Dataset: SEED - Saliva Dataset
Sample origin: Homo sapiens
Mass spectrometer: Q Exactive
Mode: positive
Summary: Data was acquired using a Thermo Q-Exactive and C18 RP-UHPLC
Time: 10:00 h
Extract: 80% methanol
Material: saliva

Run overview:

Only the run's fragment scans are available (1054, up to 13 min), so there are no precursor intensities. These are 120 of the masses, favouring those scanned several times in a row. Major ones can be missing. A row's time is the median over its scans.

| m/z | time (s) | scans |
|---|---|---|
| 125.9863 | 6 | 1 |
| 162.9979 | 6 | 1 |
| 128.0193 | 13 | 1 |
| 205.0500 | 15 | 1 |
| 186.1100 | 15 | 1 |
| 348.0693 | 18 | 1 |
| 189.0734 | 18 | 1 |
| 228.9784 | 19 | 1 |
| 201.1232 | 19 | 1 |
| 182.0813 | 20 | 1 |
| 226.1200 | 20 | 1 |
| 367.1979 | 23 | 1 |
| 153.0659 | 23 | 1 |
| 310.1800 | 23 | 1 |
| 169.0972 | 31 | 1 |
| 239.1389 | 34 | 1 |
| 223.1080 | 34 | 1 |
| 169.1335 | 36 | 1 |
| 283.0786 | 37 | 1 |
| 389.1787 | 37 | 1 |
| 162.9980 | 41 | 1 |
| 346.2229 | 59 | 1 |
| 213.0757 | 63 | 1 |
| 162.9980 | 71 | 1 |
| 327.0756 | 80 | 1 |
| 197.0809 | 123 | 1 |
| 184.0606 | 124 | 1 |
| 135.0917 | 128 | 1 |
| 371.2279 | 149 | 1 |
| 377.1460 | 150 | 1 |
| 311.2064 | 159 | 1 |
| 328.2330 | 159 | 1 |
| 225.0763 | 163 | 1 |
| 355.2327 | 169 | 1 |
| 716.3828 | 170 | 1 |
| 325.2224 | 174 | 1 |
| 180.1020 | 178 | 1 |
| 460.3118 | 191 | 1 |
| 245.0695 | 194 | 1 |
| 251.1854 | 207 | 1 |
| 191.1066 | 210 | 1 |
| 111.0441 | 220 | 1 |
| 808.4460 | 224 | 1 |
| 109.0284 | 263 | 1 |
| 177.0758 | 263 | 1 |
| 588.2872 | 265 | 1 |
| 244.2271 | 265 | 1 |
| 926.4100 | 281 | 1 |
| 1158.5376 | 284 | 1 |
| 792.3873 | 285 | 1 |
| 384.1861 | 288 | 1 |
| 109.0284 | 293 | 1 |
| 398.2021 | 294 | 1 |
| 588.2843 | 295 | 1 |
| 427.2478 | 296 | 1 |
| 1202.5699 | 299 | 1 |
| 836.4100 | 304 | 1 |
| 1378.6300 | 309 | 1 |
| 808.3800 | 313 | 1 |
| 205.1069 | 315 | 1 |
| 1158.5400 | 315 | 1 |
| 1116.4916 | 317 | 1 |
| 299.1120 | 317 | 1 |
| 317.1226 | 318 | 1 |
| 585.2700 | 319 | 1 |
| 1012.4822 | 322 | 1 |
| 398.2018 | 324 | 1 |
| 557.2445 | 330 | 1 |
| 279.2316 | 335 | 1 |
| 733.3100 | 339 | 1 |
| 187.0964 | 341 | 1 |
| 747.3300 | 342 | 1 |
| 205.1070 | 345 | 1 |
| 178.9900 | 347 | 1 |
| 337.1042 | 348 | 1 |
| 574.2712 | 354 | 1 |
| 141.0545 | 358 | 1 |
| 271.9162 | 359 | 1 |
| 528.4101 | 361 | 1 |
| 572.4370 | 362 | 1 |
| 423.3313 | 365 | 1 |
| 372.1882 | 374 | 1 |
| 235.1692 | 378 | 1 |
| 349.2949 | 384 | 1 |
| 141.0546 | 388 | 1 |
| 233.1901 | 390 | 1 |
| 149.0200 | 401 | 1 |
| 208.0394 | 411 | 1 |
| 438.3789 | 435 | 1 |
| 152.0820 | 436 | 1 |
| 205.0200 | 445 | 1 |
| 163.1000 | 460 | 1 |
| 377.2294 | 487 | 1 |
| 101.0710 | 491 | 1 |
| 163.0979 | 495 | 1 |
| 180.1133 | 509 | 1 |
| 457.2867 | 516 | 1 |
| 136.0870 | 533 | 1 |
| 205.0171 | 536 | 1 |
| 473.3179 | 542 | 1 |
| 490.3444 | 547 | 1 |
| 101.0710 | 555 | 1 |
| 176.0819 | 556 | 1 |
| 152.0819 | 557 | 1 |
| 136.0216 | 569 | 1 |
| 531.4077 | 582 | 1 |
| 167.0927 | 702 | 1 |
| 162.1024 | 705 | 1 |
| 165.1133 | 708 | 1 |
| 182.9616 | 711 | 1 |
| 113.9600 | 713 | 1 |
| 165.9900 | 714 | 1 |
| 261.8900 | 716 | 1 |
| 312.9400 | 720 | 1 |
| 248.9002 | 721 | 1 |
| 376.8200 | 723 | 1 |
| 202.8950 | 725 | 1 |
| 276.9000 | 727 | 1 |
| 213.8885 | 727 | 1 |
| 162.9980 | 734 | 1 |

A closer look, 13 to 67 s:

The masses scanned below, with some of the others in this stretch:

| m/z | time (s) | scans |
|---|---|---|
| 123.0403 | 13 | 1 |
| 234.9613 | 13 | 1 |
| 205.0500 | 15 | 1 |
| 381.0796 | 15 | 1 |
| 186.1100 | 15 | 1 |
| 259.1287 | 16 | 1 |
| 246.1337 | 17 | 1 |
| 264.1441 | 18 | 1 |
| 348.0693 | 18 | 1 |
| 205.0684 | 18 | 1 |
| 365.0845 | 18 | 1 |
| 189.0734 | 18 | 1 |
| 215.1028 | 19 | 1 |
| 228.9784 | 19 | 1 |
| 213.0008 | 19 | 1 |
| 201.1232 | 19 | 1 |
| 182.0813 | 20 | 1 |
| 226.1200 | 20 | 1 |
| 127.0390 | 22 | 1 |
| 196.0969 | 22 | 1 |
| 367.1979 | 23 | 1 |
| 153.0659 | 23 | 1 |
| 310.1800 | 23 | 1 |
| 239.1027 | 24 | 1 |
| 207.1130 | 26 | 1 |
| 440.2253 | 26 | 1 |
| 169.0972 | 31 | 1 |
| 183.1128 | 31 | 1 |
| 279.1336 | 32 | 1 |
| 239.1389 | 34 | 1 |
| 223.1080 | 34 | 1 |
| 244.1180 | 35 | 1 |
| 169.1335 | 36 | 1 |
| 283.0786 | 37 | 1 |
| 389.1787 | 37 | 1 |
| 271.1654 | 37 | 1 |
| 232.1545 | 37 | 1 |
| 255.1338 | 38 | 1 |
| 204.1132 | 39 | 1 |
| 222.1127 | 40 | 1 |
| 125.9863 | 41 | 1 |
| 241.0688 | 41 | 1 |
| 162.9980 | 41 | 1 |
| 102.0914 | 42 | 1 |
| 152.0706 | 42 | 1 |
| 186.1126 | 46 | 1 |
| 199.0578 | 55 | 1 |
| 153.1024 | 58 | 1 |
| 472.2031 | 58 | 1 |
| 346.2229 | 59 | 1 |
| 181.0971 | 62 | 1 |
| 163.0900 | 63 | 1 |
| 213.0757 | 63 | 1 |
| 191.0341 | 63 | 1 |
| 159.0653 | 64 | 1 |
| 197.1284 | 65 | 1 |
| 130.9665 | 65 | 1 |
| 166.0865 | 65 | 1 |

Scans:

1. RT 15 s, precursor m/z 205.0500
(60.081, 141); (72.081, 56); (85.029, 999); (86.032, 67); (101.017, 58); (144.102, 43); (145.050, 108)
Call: Fragments with one fitting formula: 85.029 C4H5O2+, 72.081 C4H10N+, 60.081 C3H10N+. Often a marker: 85.029 (the acylcarnitine marker); isomers are possible. Formula: undetermined. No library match.

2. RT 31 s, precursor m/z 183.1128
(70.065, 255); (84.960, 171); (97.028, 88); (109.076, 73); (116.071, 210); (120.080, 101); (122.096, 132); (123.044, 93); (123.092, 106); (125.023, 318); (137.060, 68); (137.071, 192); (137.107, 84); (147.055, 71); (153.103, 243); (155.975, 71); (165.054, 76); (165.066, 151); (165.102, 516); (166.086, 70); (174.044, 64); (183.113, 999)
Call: Ion formula C9H15N2O2+; adduct and structure open.
Peak assignments:
- 70.065: C4H8N+
- 97.028: C5H5O2+ loss of C4H10N2
- 109.076: C6H9N2+ loss of C3H6O2
- 116.071: C5H10NO2+ loss of C4H5N
- 120.080: C8H10N+ loss of CH5NO2
- 122.096: C8H12N+ loss of CH3NO2
- 123.044: C7H7O2+ loss of C2H8N2
- 123.092: C7H11N2+ loss of C2H4O2
- 137.060: C8H9O2+ loss of CH6N2
- 137.071: C7H9N2O+ loss of C2H6O
- 137.107: C8H13N2+ loss of CH2O2
- 153.103: C8H13N2O+ loss of CH2O
- 165.102: C9H13N2O+ loss of H2O
- 166.086: C9H12NO2+ loss of NH3
- 183.113: C9H15N2O2+ precursor

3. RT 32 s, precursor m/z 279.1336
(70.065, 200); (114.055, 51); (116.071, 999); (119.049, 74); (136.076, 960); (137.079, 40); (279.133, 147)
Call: Putatively tyrosyl-proline (C14H18N2O4, [M+H]+): NC(Cc1ccc(O)cc1)C(=O)N1CCCC1C(=O)O Isomers are not excluded. Class: Organic acids and derivatives / Carboxylic acids and derivatives.
Peak assignments:
- 70.065: C4H8N+ pyrrolinium (proline/pyrrolidine immonium)
- 114.055: C5H8NO2+ (piece *N1CCCC1C(=O)O)
- 116.071: C5H10NO2+ (piece *N1CCCC1C(=O)O)
- 119.049: C8H7O+
- 136.076: C8H10NO+ tyrosine immonium
- 279.133: C14H19N2O4+ precursor

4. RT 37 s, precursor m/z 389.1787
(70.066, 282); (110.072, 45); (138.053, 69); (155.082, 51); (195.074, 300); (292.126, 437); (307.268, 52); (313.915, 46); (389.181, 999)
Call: [M+Na]+ of C17H26N4O5; a weak lead is NCC(=O)N1CCCC1C(=O)N1CCCC1C(=O)N1CCCC1C(=O)O or something close to it. Likely class: Polypeptides.
Peak assignments:
- 70.066: C4H8N+
- 110.072: C5H8N3+
- 138.053: C5H9NNaO2+
- 195.074: C7H12N2NaO3+
- 292.126: C12H19N3NaO4+ loss of C5H7NO
- 389.181: C17H26N4NaO5+ precursor

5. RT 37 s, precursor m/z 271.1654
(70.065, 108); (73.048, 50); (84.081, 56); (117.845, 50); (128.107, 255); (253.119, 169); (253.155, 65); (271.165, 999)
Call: Ion formula probably C13H23N2O4+.
Peak assignments:
- 70.065: C4H8N+
- 84.081: C5H10N+
- 128.107: C7H14NO+
- 253.155: C13H21N2O3+ loss of H2O
- 271.165: C13H23N2O4+ precursor
Chance of each structure for C13H22N2O4 [M+H]+:
- 0.20 CC1CN(CC(=O)N2CCCC2C(=O)O)CC(C)O1
- 0.80 not listed

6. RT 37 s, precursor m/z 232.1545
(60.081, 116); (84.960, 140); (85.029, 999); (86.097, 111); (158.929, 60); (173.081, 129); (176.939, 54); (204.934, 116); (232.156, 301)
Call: Fragments are those of a acylcarnitine. Mass fits CAR 4:0, C11H21NO4, as [M+H]+.
Peak assignments:
- 60.081: C3H10N+
- 85.029: C4H5O2+
- 86.097: C5H12N+
- 173.081: C8H13O4+ loss of C3H9N
- 232.156: C11H22NO4+ precursor

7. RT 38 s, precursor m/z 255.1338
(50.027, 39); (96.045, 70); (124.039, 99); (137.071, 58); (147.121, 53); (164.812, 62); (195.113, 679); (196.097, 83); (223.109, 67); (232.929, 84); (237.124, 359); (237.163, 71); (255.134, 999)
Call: C12H19N2O4+; most likely C12H18N2O4 as [M+H]+. No structure assigned.
Peak assignments:
- 96.045: C5H6NO+
- 124.039: C6H6NO2+
- 137.071: C7H9N2O+
- 195.113: C10H15N2O2+ loss of C2H4O2
- 196.097: C10H14NO3+ loss of C2H5NO
- 223.109: C11H15N2O3+ loss of CH4O
- 237.124: C12H17N2O3+ loss of H2O
- 255.134: C12H19N2O4+ precursor
Chance of each structure for C12H18N2O4 [M+H]+:
- 0.08 N-[3-(2,3-dihydroxypropylamino)-4-methoxyphenyl]acetamide, COc1ccc(NC(C)=O)cc1NCC(O)CO
- 0.04 O=C(O)CC1CCNCC1Cc1cc(CO)on1
- 0.03 CC(=O)Nc1cc(O)cc(N(CCO)CCO)c1 (in silico)
- 0.85 not listed

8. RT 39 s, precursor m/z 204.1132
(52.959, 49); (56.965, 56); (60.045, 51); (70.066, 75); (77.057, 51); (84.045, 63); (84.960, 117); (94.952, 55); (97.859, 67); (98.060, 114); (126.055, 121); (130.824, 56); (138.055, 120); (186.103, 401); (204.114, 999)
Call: Ion formula probably C11H14N3O+.
Peak assignments:
- 60.045: C2H6NO+
- 70.066: C4H8N+
- 84.045: C4H6NO+
- 98.060: C5H8NO+
- 186.103: C11H12N3+ loss of H2O
- 204.114: C11H14N3O+ precursor

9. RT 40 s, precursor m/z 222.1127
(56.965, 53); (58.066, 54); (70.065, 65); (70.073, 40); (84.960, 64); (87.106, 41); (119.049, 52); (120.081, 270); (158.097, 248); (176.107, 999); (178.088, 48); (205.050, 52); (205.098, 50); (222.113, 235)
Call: Tentatively 2-(2-oxopropylamino)-3-phenylpropanoic acid, CC(=O)CNC(Cc1ccccc1)C(=O)O (C12H15NO3, [M+H]+).
Peak assignments:
- 58.066: C3H8N+
- 70.065: C4H8N+
- 119.049: C8H7O+
- 120.081: C8H10N+
- 158.097: C11H12N+ loss of CH2O2 + H2O
- 176.107: C11H14NO+ loss of CH2O2
- 222.113: C12H16NO3+ precursor
Chance of each structure for C12H15NO3 [M+H]+:
- 0.51 2-(2-oxopropylamino)-3-phenylpropanoic acid, CC(=O)CNC(Cc1ccccc1)C(=O)O
- 0.49 not listed

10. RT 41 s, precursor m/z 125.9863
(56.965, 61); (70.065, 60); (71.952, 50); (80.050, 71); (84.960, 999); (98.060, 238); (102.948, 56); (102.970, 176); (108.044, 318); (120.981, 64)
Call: Reads as calcium adduct ion (CaC3H4NO2+).

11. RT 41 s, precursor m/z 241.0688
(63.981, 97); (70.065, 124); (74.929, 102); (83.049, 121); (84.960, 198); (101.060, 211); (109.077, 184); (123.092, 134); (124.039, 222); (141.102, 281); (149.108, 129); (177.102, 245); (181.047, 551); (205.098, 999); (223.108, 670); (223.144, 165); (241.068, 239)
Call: Neutral losses: C2H4O2 to 181.047. Fragments with one fitting formula: 124.039 C6H6NO2+, 101.060 C5H9O2+, 83.049 C5H7O+, 70.065 C4H8N+. Formula: undetermined. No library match.

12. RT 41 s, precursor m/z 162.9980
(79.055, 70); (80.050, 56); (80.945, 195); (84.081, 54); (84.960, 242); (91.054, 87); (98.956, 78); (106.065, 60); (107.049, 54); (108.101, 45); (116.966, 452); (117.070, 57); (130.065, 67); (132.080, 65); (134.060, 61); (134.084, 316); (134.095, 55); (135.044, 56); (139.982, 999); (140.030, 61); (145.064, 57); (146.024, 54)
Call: Reads as inorganic or metal-containing ion.

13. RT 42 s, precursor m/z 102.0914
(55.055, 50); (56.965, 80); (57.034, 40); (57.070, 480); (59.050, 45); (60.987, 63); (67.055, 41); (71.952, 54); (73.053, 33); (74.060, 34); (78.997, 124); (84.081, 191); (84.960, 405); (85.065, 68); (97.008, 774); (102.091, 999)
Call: Ion formula C5H12NO+; adduct and structure open.

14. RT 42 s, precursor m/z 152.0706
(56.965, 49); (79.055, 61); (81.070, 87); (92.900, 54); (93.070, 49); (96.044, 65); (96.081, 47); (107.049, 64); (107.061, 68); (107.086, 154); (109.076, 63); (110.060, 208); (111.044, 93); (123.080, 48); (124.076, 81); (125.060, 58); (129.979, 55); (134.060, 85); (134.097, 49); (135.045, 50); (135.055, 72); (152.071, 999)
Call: Ion formula C8H10NO2+; adduct and structure open.
Peak assignments:
- 79.055: C6H7+ loss of C2H3NO2
- 81.070: C6H9+ loss of C2HNO2
- 93.070: C7H9+ loss of CHNO2
- 96.044: C5H6NO+ loss of C3H4O
- 96.081: C6H10N+ loss of C2O2
- 107.049: C7H7O+ loss of CH3NO
- 110.060: C6H8NO+ loss of C2H2O
- 111.044: C6H7O2+ loss of C2H3N
- 124.076: C7H10NO+ loss of CO
- 125.060: C7H9O2+ loss of HCN
- 134.060: C8H8NO+ loss of H2O
- 135.045: C8H7O2+ loss of NH3
- 152.071: C8H10NO2+ precursor

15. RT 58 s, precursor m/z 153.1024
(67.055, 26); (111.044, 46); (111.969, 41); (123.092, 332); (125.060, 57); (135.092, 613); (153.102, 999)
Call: Ion formula C8H13N2O+; adduct and structure open.
Peak assignments:
- 67.055: C5H7+ loss of C3H6N2O
- 123.092: C7H11N2+ loss of CH2O
- 135.092: C8H11N2+ loss of H2O
- 153.102: C8H13N2O+ precursor
Chance of each structure for C8H12N2O [M+H]+:
- 0.12 2-(3,6-dimethylpyrazin-2-yl)ethanol, Cc1cnc(C)c(CCO)n1
- 0.04 Cc1cnc(CCO)c(C)n1 (in silico)
- 0.84 not listed

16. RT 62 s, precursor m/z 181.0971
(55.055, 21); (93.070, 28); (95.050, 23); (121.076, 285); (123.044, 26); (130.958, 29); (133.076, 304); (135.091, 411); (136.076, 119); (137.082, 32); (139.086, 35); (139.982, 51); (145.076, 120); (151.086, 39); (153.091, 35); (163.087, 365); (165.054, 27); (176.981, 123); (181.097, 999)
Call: Ion formula C9H13N2O2+; adduct and structure open.
Peak assignments:
- 55.055: C4H7+
- 93.070: C7H9+ loss of C2H4N2O2
- 95.050: C6H7O+ loss of C3H6N2O
- 121.076: C7H9N2+ loss of C2H4O2
- 123.044: C7H7O2+ loss of C2H6N2
- 133.076: C8H9N2+ loss of CH4O2
- 135.091: C8H11N2+ loss of CH2O2
- 136.076: C8H10NO+ loss of CH3NO
- 139.086: C7H11N2O+ loss of C2H2O
- 145.076: C9H9N2+ loss of 2 H2O
- 151.086: C8H11N2O+ loss of CH2O
- 163.087: C9H11N2O+ loss of H2O
- 181.097: C9H13N2O2+ precursor

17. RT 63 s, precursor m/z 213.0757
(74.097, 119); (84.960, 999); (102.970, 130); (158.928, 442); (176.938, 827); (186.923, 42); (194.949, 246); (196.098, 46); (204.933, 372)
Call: Ion formula probably C10H13O5+. This scan alone may not settle the call. Some main peaks are unassigned, so the spectrum may be mixed.

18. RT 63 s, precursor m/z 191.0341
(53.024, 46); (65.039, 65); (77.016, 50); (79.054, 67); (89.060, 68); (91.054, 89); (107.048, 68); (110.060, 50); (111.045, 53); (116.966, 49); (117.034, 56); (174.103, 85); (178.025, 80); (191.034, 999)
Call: Ion formula C10H7O4+; adduct and structure open.

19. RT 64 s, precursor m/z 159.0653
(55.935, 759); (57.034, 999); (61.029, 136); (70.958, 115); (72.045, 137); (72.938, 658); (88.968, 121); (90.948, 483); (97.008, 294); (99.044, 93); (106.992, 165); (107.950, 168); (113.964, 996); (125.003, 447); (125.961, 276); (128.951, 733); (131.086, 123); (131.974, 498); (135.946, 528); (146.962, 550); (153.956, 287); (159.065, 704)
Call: Ion formula probably C7H11O4+. This scan alone may not settle the call. Some main peaks are unassigned, so the spectrum may be mixed.

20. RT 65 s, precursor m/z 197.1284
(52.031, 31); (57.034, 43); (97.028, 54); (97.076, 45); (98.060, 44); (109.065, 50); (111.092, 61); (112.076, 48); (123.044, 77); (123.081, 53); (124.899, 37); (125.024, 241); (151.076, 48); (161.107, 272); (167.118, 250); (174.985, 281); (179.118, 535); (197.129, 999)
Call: C10H17N2O2+; most likely C10H16N2O2 as [M+H]+. No structure assigned.
Peak assignments:
- 57.034: C3H5O+
- 97.028: C5H5O2+
- 97.076: C5H9N2+
- 98.060: C5H8NO+ loss of C5H9NO
- 109.065: C7H9O+ loss of C3H8N2O
- 111.092: C6H11N2+ loss of C4H6O2
- 112.076: C6H10NO+ loss of C4H7NO
- 123.044: C7H7O2+ loss of C3H10N2
- 123.081: C8H11O+ loss of C2H6N2O
- 151.076: C9H11O2+ loss of CH6N2
- 161.107: C10H13N2+ loss of 2 H2O
- 167.118: C9H15N2O+ loss of CH2O
- 179.118: C10H15N2O+ loss of H2O
- 197.129: C10H17N2O2+ precursor
Chance of each structure for C10H16N2O2 [M+H]+:
- 0.13 2-[6-ethyl-5-(2-hydroxyethyl)pyrazin-2-yl]ethanol, CCc1nc(CCO)cnc1CCO
- 0.87 not listed

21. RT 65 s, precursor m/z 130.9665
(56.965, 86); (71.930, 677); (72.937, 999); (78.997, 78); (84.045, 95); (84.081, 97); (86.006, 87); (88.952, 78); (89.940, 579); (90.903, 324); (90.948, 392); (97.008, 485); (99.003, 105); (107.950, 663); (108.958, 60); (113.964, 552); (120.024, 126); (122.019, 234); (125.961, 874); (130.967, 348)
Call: Reads as iron adduct ion (FeC2H5NO2+).

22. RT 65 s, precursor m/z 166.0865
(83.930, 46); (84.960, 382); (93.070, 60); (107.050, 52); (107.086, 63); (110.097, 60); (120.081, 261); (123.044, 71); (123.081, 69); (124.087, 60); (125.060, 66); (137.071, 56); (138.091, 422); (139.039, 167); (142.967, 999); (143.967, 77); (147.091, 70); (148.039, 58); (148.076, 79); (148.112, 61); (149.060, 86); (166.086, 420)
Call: Ion formula C9H12NO2+; adduct and structure open.

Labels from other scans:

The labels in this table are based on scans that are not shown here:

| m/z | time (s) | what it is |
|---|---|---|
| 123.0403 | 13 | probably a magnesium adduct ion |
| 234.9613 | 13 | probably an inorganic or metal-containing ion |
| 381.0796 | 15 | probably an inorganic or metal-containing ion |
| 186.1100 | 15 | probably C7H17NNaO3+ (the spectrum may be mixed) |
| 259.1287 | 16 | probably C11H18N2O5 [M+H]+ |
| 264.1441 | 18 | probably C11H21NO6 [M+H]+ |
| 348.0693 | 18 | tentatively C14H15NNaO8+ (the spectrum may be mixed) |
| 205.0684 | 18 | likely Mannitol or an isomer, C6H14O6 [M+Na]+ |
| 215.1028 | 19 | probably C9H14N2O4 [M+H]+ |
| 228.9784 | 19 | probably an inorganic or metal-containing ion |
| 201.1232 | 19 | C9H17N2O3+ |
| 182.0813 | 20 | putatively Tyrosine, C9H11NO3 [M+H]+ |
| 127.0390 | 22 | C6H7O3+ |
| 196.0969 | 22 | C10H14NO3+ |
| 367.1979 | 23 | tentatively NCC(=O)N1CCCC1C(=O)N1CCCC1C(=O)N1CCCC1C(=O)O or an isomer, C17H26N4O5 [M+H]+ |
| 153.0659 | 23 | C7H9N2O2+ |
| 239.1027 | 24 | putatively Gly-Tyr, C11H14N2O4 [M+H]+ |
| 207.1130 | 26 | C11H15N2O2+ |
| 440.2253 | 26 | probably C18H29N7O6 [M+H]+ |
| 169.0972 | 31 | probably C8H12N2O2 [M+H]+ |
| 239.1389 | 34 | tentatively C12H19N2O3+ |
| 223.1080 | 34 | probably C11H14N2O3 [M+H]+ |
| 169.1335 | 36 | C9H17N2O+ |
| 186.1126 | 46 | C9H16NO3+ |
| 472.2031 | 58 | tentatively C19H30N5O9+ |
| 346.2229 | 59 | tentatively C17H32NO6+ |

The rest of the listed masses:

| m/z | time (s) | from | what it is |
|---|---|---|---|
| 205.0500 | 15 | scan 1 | unknown |
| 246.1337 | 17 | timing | probably [M+H-H2O]+ of the molecule that gives 264.1441 (C11H21NO6) |
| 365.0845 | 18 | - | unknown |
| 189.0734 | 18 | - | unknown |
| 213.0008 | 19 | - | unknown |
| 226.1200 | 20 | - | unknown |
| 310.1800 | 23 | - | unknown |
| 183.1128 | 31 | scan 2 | C9H15N2O2+ |
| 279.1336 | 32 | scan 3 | putatively tyrosyl-proline, C14H18N2O4 [M+H]+ |
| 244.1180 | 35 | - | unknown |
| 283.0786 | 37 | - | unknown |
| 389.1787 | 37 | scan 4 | tentatively NCC(=O)N1CCCC1C(=O)N1CCCC1C(=O)N1CCCC1C(=O)O or an isomer, C17H26N4O5 [M+Na]+ |
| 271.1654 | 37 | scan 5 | tentatively C13H23N2O4+ |
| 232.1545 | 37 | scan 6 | CAR 4:0, C11H21NO4 [M+H]+ |
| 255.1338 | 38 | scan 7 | probably C12H18N2O4 [M+H]+ |
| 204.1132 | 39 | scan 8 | tentatively C11H14N3O+ |
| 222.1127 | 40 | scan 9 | tentatively 2-(2-oxopropylamino)-3-phenylpropanoic acid, C12H15NO3 [M+H]+ |
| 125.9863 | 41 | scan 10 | probably a calcium adduct ion |
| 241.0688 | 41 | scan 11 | unknown |
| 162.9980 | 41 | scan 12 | probably an inorganic or metal-containing ion |
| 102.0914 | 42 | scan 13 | probably C5H12NO+ |
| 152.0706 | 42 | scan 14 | C8H10NO2+ |
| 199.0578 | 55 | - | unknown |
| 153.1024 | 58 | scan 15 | C8H13N2O+ |
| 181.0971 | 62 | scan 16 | C9H13N2O2+ |
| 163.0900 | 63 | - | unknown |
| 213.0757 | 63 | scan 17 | tentatively C10H13O5+ (the spectrum may be mixed) |
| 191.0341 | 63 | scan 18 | probably C10H7O4+ |
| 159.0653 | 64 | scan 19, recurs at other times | tentatively C7H11O4+ (the spectrum may be mixed) (perhaps background, or a peak's tail) |
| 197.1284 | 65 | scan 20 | probably C10H16N2O2 [M+H]+ |
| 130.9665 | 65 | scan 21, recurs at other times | probably an iron adduct ion (perhaps background, or a peak's tail) |
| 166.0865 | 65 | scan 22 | probably C9H12NO2+ |

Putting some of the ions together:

- At 18 s, 2 masses probably come from one molecule, C11H21NO6: 264.1441 [M+H]+ and 246.1337 [M+H-H2O]+.